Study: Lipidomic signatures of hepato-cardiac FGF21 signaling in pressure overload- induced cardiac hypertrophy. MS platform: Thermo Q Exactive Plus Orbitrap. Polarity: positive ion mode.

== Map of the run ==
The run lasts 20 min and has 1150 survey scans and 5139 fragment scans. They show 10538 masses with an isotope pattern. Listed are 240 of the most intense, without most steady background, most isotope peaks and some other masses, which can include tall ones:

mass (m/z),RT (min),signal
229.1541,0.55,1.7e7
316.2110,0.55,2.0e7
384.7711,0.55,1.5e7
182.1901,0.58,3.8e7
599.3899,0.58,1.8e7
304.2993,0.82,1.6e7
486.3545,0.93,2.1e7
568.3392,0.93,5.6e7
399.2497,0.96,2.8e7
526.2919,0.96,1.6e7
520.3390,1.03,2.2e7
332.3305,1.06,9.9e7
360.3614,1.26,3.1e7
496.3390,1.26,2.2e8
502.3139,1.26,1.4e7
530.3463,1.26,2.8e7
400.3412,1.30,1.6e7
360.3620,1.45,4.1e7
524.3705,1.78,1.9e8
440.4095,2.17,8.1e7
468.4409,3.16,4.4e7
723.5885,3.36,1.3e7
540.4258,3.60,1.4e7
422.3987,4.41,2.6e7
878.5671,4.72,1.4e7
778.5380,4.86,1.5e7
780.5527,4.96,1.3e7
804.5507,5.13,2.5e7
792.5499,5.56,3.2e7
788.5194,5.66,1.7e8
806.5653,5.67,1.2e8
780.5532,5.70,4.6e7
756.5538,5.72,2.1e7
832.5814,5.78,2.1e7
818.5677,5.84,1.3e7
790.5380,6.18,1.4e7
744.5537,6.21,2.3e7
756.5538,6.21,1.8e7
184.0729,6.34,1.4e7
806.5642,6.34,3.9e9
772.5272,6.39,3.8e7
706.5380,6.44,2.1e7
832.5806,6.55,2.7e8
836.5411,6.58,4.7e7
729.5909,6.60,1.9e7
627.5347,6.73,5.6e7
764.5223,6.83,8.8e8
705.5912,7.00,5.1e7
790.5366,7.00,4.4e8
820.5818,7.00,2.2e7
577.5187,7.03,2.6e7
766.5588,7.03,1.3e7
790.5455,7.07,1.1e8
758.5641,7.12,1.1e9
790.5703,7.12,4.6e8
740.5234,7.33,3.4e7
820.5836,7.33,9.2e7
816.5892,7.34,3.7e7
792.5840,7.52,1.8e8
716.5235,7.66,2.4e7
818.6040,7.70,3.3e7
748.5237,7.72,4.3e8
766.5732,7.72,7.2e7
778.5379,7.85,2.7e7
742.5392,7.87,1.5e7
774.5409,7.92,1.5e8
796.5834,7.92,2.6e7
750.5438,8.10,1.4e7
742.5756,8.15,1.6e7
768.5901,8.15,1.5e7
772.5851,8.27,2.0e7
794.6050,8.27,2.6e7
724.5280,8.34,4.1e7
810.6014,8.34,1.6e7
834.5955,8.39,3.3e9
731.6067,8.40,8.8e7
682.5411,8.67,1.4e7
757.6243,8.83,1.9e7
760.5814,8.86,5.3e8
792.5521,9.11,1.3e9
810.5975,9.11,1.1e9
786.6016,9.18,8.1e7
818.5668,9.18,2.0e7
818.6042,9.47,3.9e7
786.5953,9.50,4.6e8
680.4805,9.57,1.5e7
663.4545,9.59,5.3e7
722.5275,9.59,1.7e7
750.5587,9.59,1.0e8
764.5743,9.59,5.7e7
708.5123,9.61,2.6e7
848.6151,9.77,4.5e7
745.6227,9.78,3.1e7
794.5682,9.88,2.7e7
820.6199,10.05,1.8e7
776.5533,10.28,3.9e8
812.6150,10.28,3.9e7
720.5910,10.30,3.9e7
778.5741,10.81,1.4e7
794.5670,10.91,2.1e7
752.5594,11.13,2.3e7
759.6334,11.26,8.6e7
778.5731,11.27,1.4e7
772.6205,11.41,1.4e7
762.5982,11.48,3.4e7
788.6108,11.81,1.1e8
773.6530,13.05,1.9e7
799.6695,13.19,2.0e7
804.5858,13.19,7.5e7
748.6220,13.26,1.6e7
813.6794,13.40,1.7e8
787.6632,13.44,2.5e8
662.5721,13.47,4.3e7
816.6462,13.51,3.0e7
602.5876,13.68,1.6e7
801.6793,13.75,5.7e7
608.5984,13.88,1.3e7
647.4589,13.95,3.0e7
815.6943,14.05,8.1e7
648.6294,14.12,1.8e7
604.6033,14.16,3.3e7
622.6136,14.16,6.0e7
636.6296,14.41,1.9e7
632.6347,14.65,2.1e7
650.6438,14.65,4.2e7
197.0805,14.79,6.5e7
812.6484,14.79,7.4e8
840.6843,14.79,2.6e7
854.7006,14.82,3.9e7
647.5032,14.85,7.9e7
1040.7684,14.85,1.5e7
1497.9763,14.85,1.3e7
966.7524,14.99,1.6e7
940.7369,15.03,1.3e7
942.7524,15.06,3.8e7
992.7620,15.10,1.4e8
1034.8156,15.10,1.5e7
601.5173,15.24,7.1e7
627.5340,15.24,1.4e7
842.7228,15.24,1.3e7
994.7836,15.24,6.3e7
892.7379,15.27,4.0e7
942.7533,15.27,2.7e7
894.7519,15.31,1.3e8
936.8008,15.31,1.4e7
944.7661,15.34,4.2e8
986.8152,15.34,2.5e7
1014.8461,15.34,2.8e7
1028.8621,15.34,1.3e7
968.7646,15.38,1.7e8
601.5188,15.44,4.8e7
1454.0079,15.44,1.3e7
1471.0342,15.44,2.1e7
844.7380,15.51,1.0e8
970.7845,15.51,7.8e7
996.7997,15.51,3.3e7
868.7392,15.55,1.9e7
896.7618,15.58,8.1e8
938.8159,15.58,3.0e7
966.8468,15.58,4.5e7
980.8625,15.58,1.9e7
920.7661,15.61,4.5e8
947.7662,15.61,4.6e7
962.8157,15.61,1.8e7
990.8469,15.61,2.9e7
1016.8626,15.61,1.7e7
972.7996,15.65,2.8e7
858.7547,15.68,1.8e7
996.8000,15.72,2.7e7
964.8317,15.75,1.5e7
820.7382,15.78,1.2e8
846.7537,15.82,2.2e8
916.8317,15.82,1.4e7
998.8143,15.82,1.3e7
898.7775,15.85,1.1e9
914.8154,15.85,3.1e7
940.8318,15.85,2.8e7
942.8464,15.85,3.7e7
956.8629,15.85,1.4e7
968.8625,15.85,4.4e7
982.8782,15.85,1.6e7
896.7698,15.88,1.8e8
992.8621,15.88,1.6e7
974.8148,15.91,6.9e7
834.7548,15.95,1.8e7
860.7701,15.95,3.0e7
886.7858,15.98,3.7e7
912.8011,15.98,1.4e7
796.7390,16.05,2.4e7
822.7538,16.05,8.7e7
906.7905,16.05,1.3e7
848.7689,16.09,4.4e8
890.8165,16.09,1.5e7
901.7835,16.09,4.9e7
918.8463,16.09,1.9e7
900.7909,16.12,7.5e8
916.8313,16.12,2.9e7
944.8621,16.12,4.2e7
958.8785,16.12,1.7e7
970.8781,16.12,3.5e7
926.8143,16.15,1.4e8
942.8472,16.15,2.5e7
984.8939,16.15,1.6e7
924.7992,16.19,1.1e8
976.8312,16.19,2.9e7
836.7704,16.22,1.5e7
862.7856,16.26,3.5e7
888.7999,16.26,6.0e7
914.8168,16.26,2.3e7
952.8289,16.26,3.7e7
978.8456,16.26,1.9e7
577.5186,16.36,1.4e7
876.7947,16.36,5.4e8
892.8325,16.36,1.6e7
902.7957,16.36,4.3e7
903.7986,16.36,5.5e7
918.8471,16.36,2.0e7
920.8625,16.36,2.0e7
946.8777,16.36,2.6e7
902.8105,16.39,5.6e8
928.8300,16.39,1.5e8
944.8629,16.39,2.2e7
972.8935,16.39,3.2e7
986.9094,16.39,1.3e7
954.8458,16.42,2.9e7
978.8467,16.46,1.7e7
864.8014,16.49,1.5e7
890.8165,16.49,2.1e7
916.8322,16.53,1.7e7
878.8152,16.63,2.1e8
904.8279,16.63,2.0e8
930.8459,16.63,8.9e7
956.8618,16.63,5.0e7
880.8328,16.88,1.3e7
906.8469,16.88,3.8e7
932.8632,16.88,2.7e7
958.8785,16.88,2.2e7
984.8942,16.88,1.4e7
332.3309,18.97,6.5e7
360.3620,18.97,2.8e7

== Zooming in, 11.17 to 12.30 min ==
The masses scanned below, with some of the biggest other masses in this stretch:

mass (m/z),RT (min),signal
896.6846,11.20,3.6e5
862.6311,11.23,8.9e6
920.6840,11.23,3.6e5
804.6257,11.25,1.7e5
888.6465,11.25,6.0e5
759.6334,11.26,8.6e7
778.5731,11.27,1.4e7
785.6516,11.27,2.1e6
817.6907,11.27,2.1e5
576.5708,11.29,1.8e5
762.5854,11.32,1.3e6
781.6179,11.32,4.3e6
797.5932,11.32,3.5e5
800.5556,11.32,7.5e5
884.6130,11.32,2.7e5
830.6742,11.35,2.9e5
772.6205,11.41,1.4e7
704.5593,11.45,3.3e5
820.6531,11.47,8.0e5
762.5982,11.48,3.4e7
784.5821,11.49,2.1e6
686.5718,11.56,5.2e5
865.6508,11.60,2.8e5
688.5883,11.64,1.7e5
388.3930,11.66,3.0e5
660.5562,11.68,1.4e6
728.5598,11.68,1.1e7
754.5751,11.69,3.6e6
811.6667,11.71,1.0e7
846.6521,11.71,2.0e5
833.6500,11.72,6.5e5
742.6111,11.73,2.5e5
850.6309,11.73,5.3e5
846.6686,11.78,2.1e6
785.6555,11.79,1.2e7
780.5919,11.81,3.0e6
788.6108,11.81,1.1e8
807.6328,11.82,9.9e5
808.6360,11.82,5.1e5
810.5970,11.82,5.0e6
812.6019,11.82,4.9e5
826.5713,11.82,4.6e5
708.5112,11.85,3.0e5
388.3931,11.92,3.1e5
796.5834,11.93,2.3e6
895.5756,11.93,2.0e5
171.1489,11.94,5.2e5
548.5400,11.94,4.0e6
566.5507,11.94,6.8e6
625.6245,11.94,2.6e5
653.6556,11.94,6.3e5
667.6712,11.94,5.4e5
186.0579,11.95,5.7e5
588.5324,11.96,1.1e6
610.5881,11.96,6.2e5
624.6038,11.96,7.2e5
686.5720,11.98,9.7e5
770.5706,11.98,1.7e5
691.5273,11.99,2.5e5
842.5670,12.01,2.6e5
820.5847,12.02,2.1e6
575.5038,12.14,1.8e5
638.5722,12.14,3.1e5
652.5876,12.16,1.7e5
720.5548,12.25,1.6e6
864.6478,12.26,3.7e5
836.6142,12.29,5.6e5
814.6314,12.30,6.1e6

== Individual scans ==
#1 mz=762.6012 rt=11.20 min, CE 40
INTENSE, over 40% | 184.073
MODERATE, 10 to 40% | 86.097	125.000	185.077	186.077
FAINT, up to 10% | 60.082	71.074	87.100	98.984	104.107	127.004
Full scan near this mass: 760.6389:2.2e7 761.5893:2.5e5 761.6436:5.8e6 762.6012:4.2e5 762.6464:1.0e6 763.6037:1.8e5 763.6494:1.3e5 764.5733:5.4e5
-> Lipid PC 34:0 (C42H84NO8P, [M+H]+); chains and positions are not fixed. Estimated probability 0.94.
Peaks:
- 60.082 C3H10N+
- 86.097 C5H12N+
- 98.984 H4O4P+
- 125.000 C2H6O4P+
- 184.073 C5H15NO4P+

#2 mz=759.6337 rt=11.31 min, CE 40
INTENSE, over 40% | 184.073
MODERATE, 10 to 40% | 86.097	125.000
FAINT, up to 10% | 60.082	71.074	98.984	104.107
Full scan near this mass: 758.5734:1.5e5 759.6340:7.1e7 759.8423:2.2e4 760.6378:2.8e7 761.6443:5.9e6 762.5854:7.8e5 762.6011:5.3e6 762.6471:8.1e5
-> Level 3: SM 38:1;O2 | C43H87N2O6P | [M+H]+.
Peaks:
- 60.082 C3H10N+
- 86.097 C5H12N+
- 125.000 C2H6O4P+
- 184.073 C5H15NO4P+

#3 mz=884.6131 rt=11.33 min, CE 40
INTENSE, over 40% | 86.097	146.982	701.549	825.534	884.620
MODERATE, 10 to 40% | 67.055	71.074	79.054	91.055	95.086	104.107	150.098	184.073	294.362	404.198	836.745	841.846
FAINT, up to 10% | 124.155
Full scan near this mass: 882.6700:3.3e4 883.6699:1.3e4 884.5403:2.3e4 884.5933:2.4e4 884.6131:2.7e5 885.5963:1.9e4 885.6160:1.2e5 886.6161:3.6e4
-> Ion C50H88NNaO8P+, likely [M+Na]+ of C50H88NO8P; structure open. Estimated probability 0.90.
Peaks:
- 67.055 C5H7+
- 79.054 C6H7+
- 86.097 C5H12N+
- 91.055 C7H7+
- 95.086 C7H11+
- 104.107 C5H14NO+
- 146.982 C2H5NaO4P+
- 884.620 C50H88NNaO8P+ precursor

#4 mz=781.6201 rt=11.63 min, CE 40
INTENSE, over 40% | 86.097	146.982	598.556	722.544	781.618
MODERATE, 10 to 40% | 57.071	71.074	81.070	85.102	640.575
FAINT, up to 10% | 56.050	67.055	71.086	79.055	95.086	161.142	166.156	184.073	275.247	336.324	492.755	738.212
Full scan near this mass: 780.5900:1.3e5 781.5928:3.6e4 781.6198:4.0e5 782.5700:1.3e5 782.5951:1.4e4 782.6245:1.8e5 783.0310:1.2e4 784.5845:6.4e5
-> This mass peaks at the same time as that of scan 2, and together they fit one molecule, C43H87N2O6P, as [M+H]+ there and [M+Na]+ here. Tentatively the lipid SM 38:1;O2 (C43H87N2O6P, [M+Na]+). Estimated probability 0.57.
Peaks:
- 56.050 C3H6N+
- 57.071 C4H9+
- 67.055 C5H7+
- 71.086 C5H11+
- 79.055 C6H7+
- 81.070 C6H9+
- 85.102 C6H13+
- 86.097 C5H12N+
- 95.086 C7H11+
- 146.982 C2H5NaO4P+
- 166.156 C9H21NNa+
- 275.247 C16H32N2Na+
- 336.324 C20H43NNaO+
- 640.575 C37H80NNaO3P+
- 722.544 C40H78NNaO6P+
- 781.618 C43H87N2NaO6P+ precursor

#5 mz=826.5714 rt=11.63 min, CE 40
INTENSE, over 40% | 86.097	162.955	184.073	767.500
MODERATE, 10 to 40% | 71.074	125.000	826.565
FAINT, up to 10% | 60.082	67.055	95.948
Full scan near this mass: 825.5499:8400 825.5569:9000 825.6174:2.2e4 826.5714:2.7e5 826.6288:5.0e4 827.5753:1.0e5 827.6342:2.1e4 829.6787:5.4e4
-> Likely the lipid PC 36:1 (C44H86NO8P, [M+K]+). Another ion of the same compound would help confirm this. Estimated probability 0.88.
Peaks:
- 60.082 C3H10N+
- 67.055 C5H7+
- 86.097 C5H12N+
- 162.955 C2H5KO4P+
- 767.500 C41H77KO8P+

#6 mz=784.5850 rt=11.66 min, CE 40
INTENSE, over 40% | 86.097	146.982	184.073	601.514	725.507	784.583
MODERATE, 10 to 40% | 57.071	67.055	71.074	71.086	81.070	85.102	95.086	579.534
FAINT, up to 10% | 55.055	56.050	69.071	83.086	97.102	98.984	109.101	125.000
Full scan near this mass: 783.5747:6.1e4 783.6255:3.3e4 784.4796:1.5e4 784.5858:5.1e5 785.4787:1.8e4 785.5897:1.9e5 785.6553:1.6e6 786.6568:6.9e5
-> This mass peaks at the same time as that of scan 1, and together they fit one molecule, C42H84NO8P, as [M+H]+ there and [M+Na]+ here. So this ion is probably C42H84NNaO8P+.
Peaks:
- 55.055 C4H7+
- 56.050 C3H6N+
- 57.071 C4H9+
- 67.055 C5H7+
- 69.071 C5H9+
- 71.086 C5H11+
- 81.070 C6H9+
- 83.086 C6H11+
- 85.102 C6H13+
- 86.097 C5H12N+
- 95.086 C7H11+
- 97.102 C7H13+
- 109.101 C8H13+
- 146.982 C2H5NaO4P+
- 784.583 C42H84NNaO8P+ precursor

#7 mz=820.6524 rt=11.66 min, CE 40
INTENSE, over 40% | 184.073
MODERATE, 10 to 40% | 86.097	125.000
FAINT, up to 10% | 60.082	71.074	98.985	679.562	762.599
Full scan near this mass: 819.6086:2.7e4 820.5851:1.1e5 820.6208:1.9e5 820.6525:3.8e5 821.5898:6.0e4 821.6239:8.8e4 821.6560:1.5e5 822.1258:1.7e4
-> Fragments with one fitting formula: 86.097 C5H12N+, 60.082 C3H10N+. No formula scored well. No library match.

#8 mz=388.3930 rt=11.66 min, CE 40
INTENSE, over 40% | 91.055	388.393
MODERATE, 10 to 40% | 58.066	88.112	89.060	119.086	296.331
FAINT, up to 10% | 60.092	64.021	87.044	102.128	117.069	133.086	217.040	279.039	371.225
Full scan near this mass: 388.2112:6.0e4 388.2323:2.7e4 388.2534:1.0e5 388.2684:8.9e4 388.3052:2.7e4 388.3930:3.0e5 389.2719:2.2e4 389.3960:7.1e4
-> [M]+ of C27H50N; probably N-Benzyldimethylstearyl ammonium, CCCCCCCCCCCCCCCCCC[N+](C)(C)Cc1ccccc1 or a near isomer. Estimated probability 0.80. Class: Benzene and substituted derivatives. The spectrum may be mixed.
Peaks:
- 58.066 C3H8N+
- 88.112 C5H14N+
- 91.055 C7H7+
- 102.128 C6H16N+
- 119.086 C9H11+
- 296.331 C20H42N+
- 388.393 C27H50N+ precursor

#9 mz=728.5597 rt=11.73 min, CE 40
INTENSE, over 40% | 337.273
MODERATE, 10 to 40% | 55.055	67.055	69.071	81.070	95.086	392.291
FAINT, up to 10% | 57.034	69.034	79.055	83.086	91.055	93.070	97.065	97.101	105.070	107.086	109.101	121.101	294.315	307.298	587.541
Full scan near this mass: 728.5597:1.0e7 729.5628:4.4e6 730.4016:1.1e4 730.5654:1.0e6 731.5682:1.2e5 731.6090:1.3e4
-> Ion formula C41H79NO7P+; adduct and structure open. Estimated probability 1.00.
Peaks:
- 55.055 C4H7+
- 67.055 C5H7+
- 69.071 C5H9+
- 79.055 C6H7+
- 81.070 C6H9+
- 83.086 C6H11+
- 91.055 C7H7+
- 93.070 C7H9+
- 95.086 C7H11+
- 107.086 C8H11+
- 109.101 C8H13+
- 392.291 C20H43NO4P+

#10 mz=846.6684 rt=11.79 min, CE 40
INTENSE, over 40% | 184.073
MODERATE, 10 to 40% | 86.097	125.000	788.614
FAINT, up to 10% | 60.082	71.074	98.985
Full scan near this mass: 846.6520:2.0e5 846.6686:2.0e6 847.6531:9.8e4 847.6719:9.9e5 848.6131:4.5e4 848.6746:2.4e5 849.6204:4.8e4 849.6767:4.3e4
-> Fragments with one fitting formula: 86.097 C5H12N+, 60.082 C3H10N+. No formula scored well. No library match.

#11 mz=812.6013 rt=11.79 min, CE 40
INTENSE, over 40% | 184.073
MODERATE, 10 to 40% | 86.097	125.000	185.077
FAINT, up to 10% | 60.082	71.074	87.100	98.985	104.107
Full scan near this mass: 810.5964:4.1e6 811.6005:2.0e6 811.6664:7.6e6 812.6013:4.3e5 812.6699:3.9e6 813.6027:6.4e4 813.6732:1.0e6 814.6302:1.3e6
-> Fragments with one fitting formula: 86.097 C5H12N+, 60.082 C3H10N+. No formula scored well. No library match. The spectrum may be mixed.

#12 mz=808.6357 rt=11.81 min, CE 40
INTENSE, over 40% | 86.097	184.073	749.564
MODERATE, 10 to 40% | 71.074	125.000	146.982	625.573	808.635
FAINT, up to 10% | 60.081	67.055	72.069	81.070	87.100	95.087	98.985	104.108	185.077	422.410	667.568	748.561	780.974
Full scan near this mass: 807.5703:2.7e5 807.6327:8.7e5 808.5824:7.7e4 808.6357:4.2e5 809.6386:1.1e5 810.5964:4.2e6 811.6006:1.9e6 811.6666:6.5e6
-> Best ion formula, uncertain: C45H89N2NaO6P+. The selected precursor is its M+1 isotope peak. Estimated probability 0.71.

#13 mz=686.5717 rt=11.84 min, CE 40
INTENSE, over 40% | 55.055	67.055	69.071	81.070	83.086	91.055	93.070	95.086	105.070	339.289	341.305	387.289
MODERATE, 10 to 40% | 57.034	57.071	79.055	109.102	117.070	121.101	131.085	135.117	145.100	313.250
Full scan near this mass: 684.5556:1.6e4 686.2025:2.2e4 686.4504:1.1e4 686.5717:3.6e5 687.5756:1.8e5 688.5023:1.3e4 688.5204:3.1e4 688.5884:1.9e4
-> Best ion formula, uncertain: C43H76NO5+.
Peaks:
- 55.055 C4H7+
- 57.034 C3H5O+
- 57.071 C4H9+
- 67.055 C5H7+
- 69.071 C5H9+
- 79.055 C6H7+
- 81.070 C6H9+
- 83.086 C6H11+
- 91.055 C7H7+
- 93.070 C7H9+
- 95.086 C7H11+
- 105.070 C8H9+
- 109.102 C8H13+
- 117.070 C9H9+
- 121.101 C9H13+
- 131.085 C10H11+
- 135.117 C10H15+
- 339.289 C21H39O3+
- 341.305 C21H41O3+
- 387.289 C25H39O3+

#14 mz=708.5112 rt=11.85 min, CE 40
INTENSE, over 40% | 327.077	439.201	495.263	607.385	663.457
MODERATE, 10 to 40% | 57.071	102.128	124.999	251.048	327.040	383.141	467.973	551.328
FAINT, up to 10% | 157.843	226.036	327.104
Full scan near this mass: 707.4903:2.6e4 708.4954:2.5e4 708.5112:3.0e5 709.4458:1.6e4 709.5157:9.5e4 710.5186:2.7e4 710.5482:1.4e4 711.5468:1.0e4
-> Mass differences fit C2H7N to 663.457. Fragments with one fitting formula: 102.128 C6H16N+, 57.071 C4H9+. Ranked ion formulas (unconfirmed): C37H76NO7P2+ 0.22. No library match.

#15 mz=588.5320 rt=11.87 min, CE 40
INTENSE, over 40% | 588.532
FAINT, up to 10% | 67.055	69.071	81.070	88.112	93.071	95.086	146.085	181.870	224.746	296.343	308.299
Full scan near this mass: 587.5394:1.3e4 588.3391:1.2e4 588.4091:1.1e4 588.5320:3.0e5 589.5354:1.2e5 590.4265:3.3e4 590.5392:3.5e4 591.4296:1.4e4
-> Tentatively the lipid Cer 36:1;O2 (C36H71NO3, [M+Na]+). Another ion of the same compound would help confirm this. Estimated probability 0.67.
Peaks:
- 67.055 C5H7+
- 69.071 C5H9+
- 81.070 C6H9+
- 88.112 C5H14N+
- 93.071 C7H9+
- 95.086 C7H11+
- 588.532 C36H71NNaO3+ precursor

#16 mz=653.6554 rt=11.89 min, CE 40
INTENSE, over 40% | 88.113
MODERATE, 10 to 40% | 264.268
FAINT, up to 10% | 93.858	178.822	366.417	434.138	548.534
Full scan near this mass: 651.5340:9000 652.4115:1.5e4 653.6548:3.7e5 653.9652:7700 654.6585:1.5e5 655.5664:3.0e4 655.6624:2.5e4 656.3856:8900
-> Ranked ion formulas (unconfirmed): C41H85N2O3+ 0.81. The first would be C41H84N2O3 as [M+H]+. Under C41H85N2O3+: fragment formulas: 264.268 C18H34N+, 88.113 C5H14N+. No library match.

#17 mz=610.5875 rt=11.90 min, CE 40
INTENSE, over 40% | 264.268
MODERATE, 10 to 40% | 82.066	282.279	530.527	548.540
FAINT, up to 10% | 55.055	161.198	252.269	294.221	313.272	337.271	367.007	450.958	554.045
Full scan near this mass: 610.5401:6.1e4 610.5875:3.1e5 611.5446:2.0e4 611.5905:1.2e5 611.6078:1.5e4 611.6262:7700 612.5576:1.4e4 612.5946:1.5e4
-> Fragments with one fitting formula: 82.066 C5H8N+, 55.055 C4H7+. Ranked ion formulas (unconfirmed): C37H76N3O3+ 0.13. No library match.

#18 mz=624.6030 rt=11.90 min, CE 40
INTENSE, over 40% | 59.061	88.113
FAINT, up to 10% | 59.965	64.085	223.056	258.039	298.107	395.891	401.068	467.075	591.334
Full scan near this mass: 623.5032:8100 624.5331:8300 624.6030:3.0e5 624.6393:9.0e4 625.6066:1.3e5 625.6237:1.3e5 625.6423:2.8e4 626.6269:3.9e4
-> Fragments with one fitting formula: 88.113 C5H14N+, 59.061 C2H7N2+. No formula scored well. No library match.

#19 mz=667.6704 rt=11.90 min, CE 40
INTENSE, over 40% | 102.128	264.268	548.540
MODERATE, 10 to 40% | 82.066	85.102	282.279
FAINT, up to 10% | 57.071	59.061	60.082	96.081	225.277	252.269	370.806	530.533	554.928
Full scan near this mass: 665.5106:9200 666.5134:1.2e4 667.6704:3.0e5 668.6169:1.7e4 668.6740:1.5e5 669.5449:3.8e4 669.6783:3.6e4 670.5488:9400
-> Tentatively the lipid Cer 42:1;O2 (C42H83NO3, [M+NH4]+). Estimated probability 0.63.
Peaks:
- 59.061 C2H7N2+
- 60.082 C3H10N+
- 82.066 C5H8N+
- 85.102 C6H13+
- 96.081 C6H10N+
- 102.128 C6H16N+
- 252.269 C17H34N+
- 264.268 C18H34N+
- 282.279 C18H36NO+

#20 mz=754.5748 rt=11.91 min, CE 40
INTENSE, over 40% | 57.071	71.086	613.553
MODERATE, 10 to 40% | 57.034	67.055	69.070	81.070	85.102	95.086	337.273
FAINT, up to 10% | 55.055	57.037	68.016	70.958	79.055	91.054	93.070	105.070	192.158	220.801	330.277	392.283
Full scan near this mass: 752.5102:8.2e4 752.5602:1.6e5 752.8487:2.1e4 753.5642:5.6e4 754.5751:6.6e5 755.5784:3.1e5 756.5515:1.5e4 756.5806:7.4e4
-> Best ion formula, uncertain: C43H81NO7P+. Estimated probability 0.86.
Peaks:
- 55.055 C4H7+
- 57.034 C3H5O+
- 57.071 C4H9+
- 67.055 C5H7+
- 69.070 C5H9+
- 71.086 C5H11+
- 79.055 C6H7+
- 81.070 C6H9+
- 85.102 C6H13+
- 91.054 C7H7+
- 93.070 C7H9+
- 95.086 C7H11+
- 105.070 C8H9+
- 337.273 C21H37O3+

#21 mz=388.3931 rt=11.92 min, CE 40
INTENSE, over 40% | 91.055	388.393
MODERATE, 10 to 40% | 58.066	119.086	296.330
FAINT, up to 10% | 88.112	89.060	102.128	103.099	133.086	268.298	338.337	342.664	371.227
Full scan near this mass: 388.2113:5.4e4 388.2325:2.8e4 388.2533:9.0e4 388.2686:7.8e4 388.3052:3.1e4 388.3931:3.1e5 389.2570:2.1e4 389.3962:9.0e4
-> [M]+ of C27H50N; probably N-Benzyldimethylstearyl ammonium, CCCCCCCCCCCCCCCCCC[N+](C)(C)Cc1ccccc1 or a near isomer. Estimated probability 0.80. The spectrum may be mixed.
Peaks:
- 58.066 C3H8N+
- 88.112 C5H14N+
- 91.055 C7H7+
- 102.128 C6H16N+
- 119.086 C9H11+
- 296.330 C20H42N+
- 388.393 C27H50N+ precursor

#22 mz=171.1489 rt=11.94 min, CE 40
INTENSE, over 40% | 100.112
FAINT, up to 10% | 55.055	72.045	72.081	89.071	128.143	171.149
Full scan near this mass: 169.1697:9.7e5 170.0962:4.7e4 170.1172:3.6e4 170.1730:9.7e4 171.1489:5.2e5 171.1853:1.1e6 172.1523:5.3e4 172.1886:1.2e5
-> Ion C9H19N2O+, likely [M+H]+ of C9H18N2O; structure open. Estimated probability 0.87. The spectrum may be mixed.
Peaks:
- 55.055 C4H7+
- 72.045 C3H6NO+
- 72.081 C4H10N+
- 89.071 C3H9N2O+
- 100.112 C6H14N+
- 128.143 C8H18N+
- 171.149 C9H19N2O+ precursor
Ranked candidates for C9H18N2O [M+H]+:
- 2-amino-N-cyclohexylpropanamide, CC(N)C(=O)NC1CCCCC1 0.21
- none of these 0.79

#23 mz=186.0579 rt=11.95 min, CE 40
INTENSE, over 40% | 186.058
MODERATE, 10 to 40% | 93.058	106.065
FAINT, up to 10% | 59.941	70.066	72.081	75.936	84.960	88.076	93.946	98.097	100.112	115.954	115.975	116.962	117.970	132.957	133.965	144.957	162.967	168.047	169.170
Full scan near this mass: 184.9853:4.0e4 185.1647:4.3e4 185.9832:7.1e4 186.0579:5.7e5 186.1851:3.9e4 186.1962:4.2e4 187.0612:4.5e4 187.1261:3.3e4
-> Best ion formula, uncertain: C8H12NO2S+. This spectrum alone may not be enough to confirm it. Estimated probability 0.61.
Peaks:
- 70.066 C4H8N+
- 72.081 C4H10N+
- 93.058 C6H7N+•
- 106.065 C7H8N+
- 186.058 C8H12NO2S+ precursor

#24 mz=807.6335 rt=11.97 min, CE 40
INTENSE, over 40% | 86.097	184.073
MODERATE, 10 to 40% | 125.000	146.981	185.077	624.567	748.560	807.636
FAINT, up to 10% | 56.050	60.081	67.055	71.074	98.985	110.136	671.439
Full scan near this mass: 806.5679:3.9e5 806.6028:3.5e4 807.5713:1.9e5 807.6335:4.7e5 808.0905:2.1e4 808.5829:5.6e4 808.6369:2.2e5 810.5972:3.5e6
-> Best ion formula, uncertain: C45H89N2NaO6P+. Estimated probability 0.77.
Peaks:
- 60.081 C3H10N+
- 86.097 C5H12N+
- 748.560 C42H80NNaO6P+
- 807.636 C45H89N2NaO6P+ precursor

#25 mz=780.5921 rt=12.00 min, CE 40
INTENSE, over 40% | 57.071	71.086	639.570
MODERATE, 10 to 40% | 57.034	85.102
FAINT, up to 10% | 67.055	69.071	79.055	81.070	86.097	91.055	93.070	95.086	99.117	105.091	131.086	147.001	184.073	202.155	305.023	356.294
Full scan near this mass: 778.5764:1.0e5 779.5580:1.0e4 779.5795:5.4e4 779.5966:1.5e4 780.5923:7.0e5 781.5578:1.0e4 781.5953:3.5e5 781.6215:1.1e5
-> Best ion formula, uncertain: C45H83NO7P+. Estimated probability 0.84. Class: Glycerophospholipids.
Peaks:
- 57.034 C3H5O+
- 57.071 C4H9+
- 67.055 C5H7+
- 69.071 C5H9+
- 71.086 C5H11+
- 79.055 C6H7+
- 81.070 C6H9+
- 85.102 C6H13+
- 91.055 C7H7+
- 93.070 C7H9+
- 95.086 C7H11+
- 99.117 C7H15+
- 184.073 C5H15NO4P+
- 639.570 C43H75O3+

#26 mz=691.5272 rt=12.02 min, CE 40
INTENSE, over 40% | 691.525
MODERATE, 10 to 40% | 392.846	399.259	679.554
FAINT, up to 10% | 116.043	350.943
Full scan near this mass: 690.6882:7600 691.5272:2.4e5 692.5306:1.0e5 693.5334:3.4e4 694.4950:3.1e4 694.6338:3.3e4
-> Likely inorganic or metal-containing ion. Estimated probability 0.65.

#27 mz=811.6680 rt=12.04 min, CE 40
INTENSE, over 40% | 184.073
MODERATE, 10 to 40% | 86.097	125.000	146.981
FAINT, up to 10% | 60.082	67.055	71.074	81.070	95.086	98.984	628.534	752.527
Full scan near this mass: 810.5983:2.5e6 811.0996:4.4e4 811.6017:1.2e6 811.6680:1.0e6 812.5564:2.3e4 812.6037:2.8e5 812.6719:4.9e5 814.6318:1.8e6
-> Likely the lipid SM 42:3;O2 (C47H91N2O6P, [M+H]+). Estimated probability 0.77. The spectrum may be mixed.
Peaks:
- 60.082 C3H10N+
- 86.097 C5H12N+
- 125.000 C2H6O4P+
- 184.073 C5H15NO4P+

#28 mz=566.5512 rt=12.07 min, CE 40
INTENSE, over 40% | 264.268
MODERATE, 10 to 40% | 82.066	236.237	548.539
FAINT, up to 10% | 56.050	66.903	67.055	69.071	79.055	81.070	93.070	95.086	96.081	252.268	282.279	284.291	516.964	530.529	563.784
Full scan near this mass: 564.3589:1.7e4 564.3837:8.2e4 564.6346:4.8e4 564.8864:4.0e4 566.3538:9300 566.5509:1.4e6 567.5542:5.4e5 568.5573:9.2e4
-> This mass peaks at the same time as that of scan 15, and together they fit one molecule, C36H71NO3, as [M+Na]+ there and [M+H]+ here. Cer 18:1;O2/18:0, C36H71NO3, [M+H]+; ceramide by its class-specific fragments.
Peaks:
- 67.055 C5H7+
- 79.055 C6H7+
- 81.070 C6H9+
- 82.066 C5H8N+
- 93.070 C7H9+
- 96.081 C6H10N+
- 236.237 C16H30N+
- 252.268 C17H34N+
- 264.268 C18H34N+
- 282.279 C18H36NO+
- 530.529 C36H68NO+
- 548.539 C36H70NO2+

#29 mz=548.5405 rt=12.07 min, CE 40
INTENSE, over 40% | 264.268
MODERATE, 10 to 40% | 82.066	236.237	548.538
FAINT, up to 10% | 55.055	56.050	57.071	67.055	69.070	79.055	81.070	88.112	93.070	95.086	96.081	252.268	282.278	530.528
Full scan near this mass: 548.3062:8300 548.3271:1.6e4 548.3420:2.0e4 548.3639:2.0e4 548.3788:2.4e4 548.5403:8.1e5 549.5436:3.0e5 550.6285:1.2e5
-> Elutes with scan 28, and the two masses fit one molecule, C36H71NO3, as [M+H]+ there and [M+H-H2O]+ here. That would make the ion C36H70NO2+.
Peaks:
- 56.050 C3H6N+
- 67.055 C5H7+
- 79.055 C6H7+
- 82.066 C5H8N+
- 96.081 C6H10N+
- 236.237 C16H30N+
- 264.268 C18H34N+
- 282.278 C18H36NO+
- 548.538 C36H70NO2+ precursor

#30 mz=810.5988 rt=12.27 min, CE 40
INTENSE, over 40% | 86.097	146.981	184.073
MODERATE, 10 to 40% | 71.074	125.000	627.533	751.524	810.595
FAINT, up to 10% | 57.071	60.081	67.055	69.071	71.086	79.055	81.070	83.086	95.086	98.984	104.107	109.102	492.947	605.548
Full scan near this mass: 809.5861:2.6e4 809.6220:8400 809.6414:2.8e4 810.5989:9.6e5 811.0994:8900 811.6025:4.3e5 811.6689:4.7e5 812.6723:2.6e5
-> This mass peaks at the same time as that of scan 5, and together they fit one molecule, C44H86NO8P, as [M+K]+ there and [M+Na]+ here. From this scan alone: Ion C46H85NO8P+, likely [M+H]+ of C46H84NO8P; structure open. A better scan would help confirm this. Estimated probability 0.88.
Peaks:
- 57.071 C4H9+
- 60.081 C3H10N+
- 67.055 C5H7+
- 69.071 C5H9+
- 81.070 C6H9+
- 83.086 C6H11+
- 86.097 C5H12N+
- 95.086 C7H11+
- 125.000 C2H6O4P+
- 184.073 C5H15NO4P+
- 810.595 C46H85NO8P+ precursor

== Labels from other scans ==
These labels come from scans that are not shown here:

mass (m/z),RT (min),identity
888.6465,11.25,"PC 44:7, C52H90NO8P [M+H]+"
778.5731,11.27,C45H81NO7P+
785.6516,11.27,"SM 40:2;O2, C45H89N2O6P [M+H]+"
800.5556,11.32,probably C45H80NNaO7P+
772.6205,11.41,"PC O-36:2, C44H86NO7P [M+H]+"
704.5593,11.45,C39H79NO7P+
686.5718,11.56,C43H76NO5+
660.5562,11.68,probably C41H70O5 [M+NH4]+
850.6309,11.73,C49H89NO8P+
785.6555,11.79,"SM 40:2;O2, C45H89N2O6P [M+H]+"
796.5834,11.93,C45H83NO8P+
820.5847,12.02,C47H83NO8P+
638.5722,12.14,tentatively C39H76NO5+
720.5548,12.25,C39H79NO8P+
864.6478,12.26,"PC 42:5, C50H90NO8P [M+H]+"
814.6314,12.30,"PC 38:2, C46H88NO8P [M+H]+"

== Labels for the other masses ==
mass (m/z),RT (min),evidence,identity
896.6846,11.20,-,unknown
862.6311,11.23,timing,probably [M+H]+ of the molecule that gives 884.6130 (C50H88NO8P)
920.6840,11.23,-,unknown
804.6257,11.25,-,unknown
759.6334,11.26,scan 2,"SM 38:1;O2, C43H87N2O6P [M+H]+"
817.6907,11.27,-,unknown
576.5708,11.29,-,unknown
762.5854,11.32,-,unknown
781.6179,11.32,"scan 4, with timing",probably [M+Na]+ of the molecule that gives 759.6334 (SM 38:1;O2)
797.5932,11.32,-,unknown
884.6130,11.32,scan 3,probably C50H88NO8P [M+Na]+
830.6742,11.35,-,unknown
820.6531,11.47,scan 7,unknown
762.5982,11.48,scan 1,"PC 34:0, C42H84NO8P [M+H]+"
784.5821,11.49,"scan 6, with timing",probably [M+Na]+ of the molecule that gives 762.5982 (PC 34:0)
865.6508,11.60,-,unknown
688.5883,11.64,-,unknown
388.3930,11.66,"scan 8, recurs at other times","likely N-Benzyldimethylstearyl ammonium or an isomer, C27H50N [M]+ (the spectrum may be mixed), usually a lab contaminant (perhaps background, or a peak's tail)"
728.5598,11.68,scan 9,C41H79NO7P+
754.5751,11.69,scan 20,tentatively C43H81NO7P+
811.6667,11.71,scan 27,"likely SM 42:3;O2, C47H91N2O6P [M+H]+ (the spectrum may be mixed)"
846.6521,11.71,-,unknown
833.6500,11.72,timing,probably [M+Na]+ of the molecule that gives 811.6667 (likely SM 42:3;O2)
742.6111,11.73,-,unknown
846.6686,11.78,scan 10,unknown
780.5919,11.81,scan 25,tentatively C45H83NO7P+
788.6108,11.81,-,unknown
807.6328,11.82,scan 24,tentatively C45H89N2NaO6P+
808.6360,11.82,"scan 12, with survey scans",probably an isotope peak of 807.6328
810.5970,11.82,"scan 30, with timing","probably C46H84NO8P [M+H]+, though it may just be [M+Na]+ of the molecule that gives 826.5713 (likely PC 36:1)"
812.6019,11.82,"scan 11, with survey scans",probably an isotope peak of 810.5970
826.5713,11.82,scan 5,"likely PC 36:1, C44H86NO8P [M+K]+"
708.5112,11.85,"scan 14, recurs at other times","unknown (perhaps background, or a peak's tail)"
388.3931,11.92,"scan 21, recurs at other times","likely N-Benzyldimethylstearyl ammonium or an isomer, C27H50N [M]+ (the spectrum may be mixed), usually a lab contaminant (perhaps background, or a peak's tail)"
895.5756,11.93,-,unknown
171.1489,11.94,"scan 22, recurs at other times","probably C9H18N2O [M+H]+ (the spectrum may be mixed) (perhaps background, or a peak's tail)"
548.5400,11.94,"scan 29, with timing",probably [M+H-H2O]+ of the molecule that gives 566.5507 (Cer 18:1;O2/18:0)
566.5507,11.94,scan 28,"Cer 18:1;O2/18:0, C36H71NO3 [M+H]+"
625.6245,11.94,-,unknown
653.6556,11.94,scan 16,unknown
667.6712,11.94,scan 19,"tentatively Cer 42:1;O2, C42H83NO3 [M+NH4]+"
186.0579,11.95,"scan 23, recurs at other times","tentatively C8H12NO2S+ (perhaps background, or a peak's tail)"
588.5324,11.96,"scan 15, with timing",probably [M+Na]+ of the molecule that gives 566.5507 (Cer 18:1;O2/18:0)
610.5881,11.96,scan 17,unknown
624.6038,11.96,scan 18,unknown
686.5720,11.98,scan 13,tentatively C43H76NO5+
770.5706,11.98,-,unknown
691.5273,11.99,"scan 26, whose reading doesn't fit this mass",unknown
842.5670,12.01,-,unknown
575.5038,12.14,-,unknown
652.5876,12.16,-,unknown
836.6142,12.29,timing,probably [M+Na]+ of the molecule that gives 814.6314 (PC 38:2)

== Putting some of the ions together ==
- At 11.26 min, 2 masses probably come from one molecule, SM 38:1;O2 (C43H87N2O6P): 759.6334 [M+H]+ and 781.6179 [M+Na]+.
- At 11.32 min, 2 masses probably come from one molecule, C50H88NO8P: 884.6130 [M+Na]+ and 862.6311 [M+H]+.
- At 11.48 min, 2 masses probably come from one molecule, PC 34:0 (C42H84NO8P): 762.5982 [M+H]+ and 784.5821 [M+Na]+.
- At 11.71 min, 2 masses probably come from one molecule, likely SM 42:3;O2 (C47H91N2O6P): 811.6667 [M+H]+ and 833.6500 [M+Na]+.
- At 11.94 min, 3 masses probably come from one molecule, Cer 18:1;O2/18:0 (C36H71NO3): 566.5507 [M+H]+, 588.5324 [M+Na]+ and 548.5400 [M+H-H2O]+.
- At 12.30 min, 2 masses probably come from one molecule, PC 38:2 (C46H88NO8P): 814.6314 [M+H]+ and 836.6142 [M+Na]+.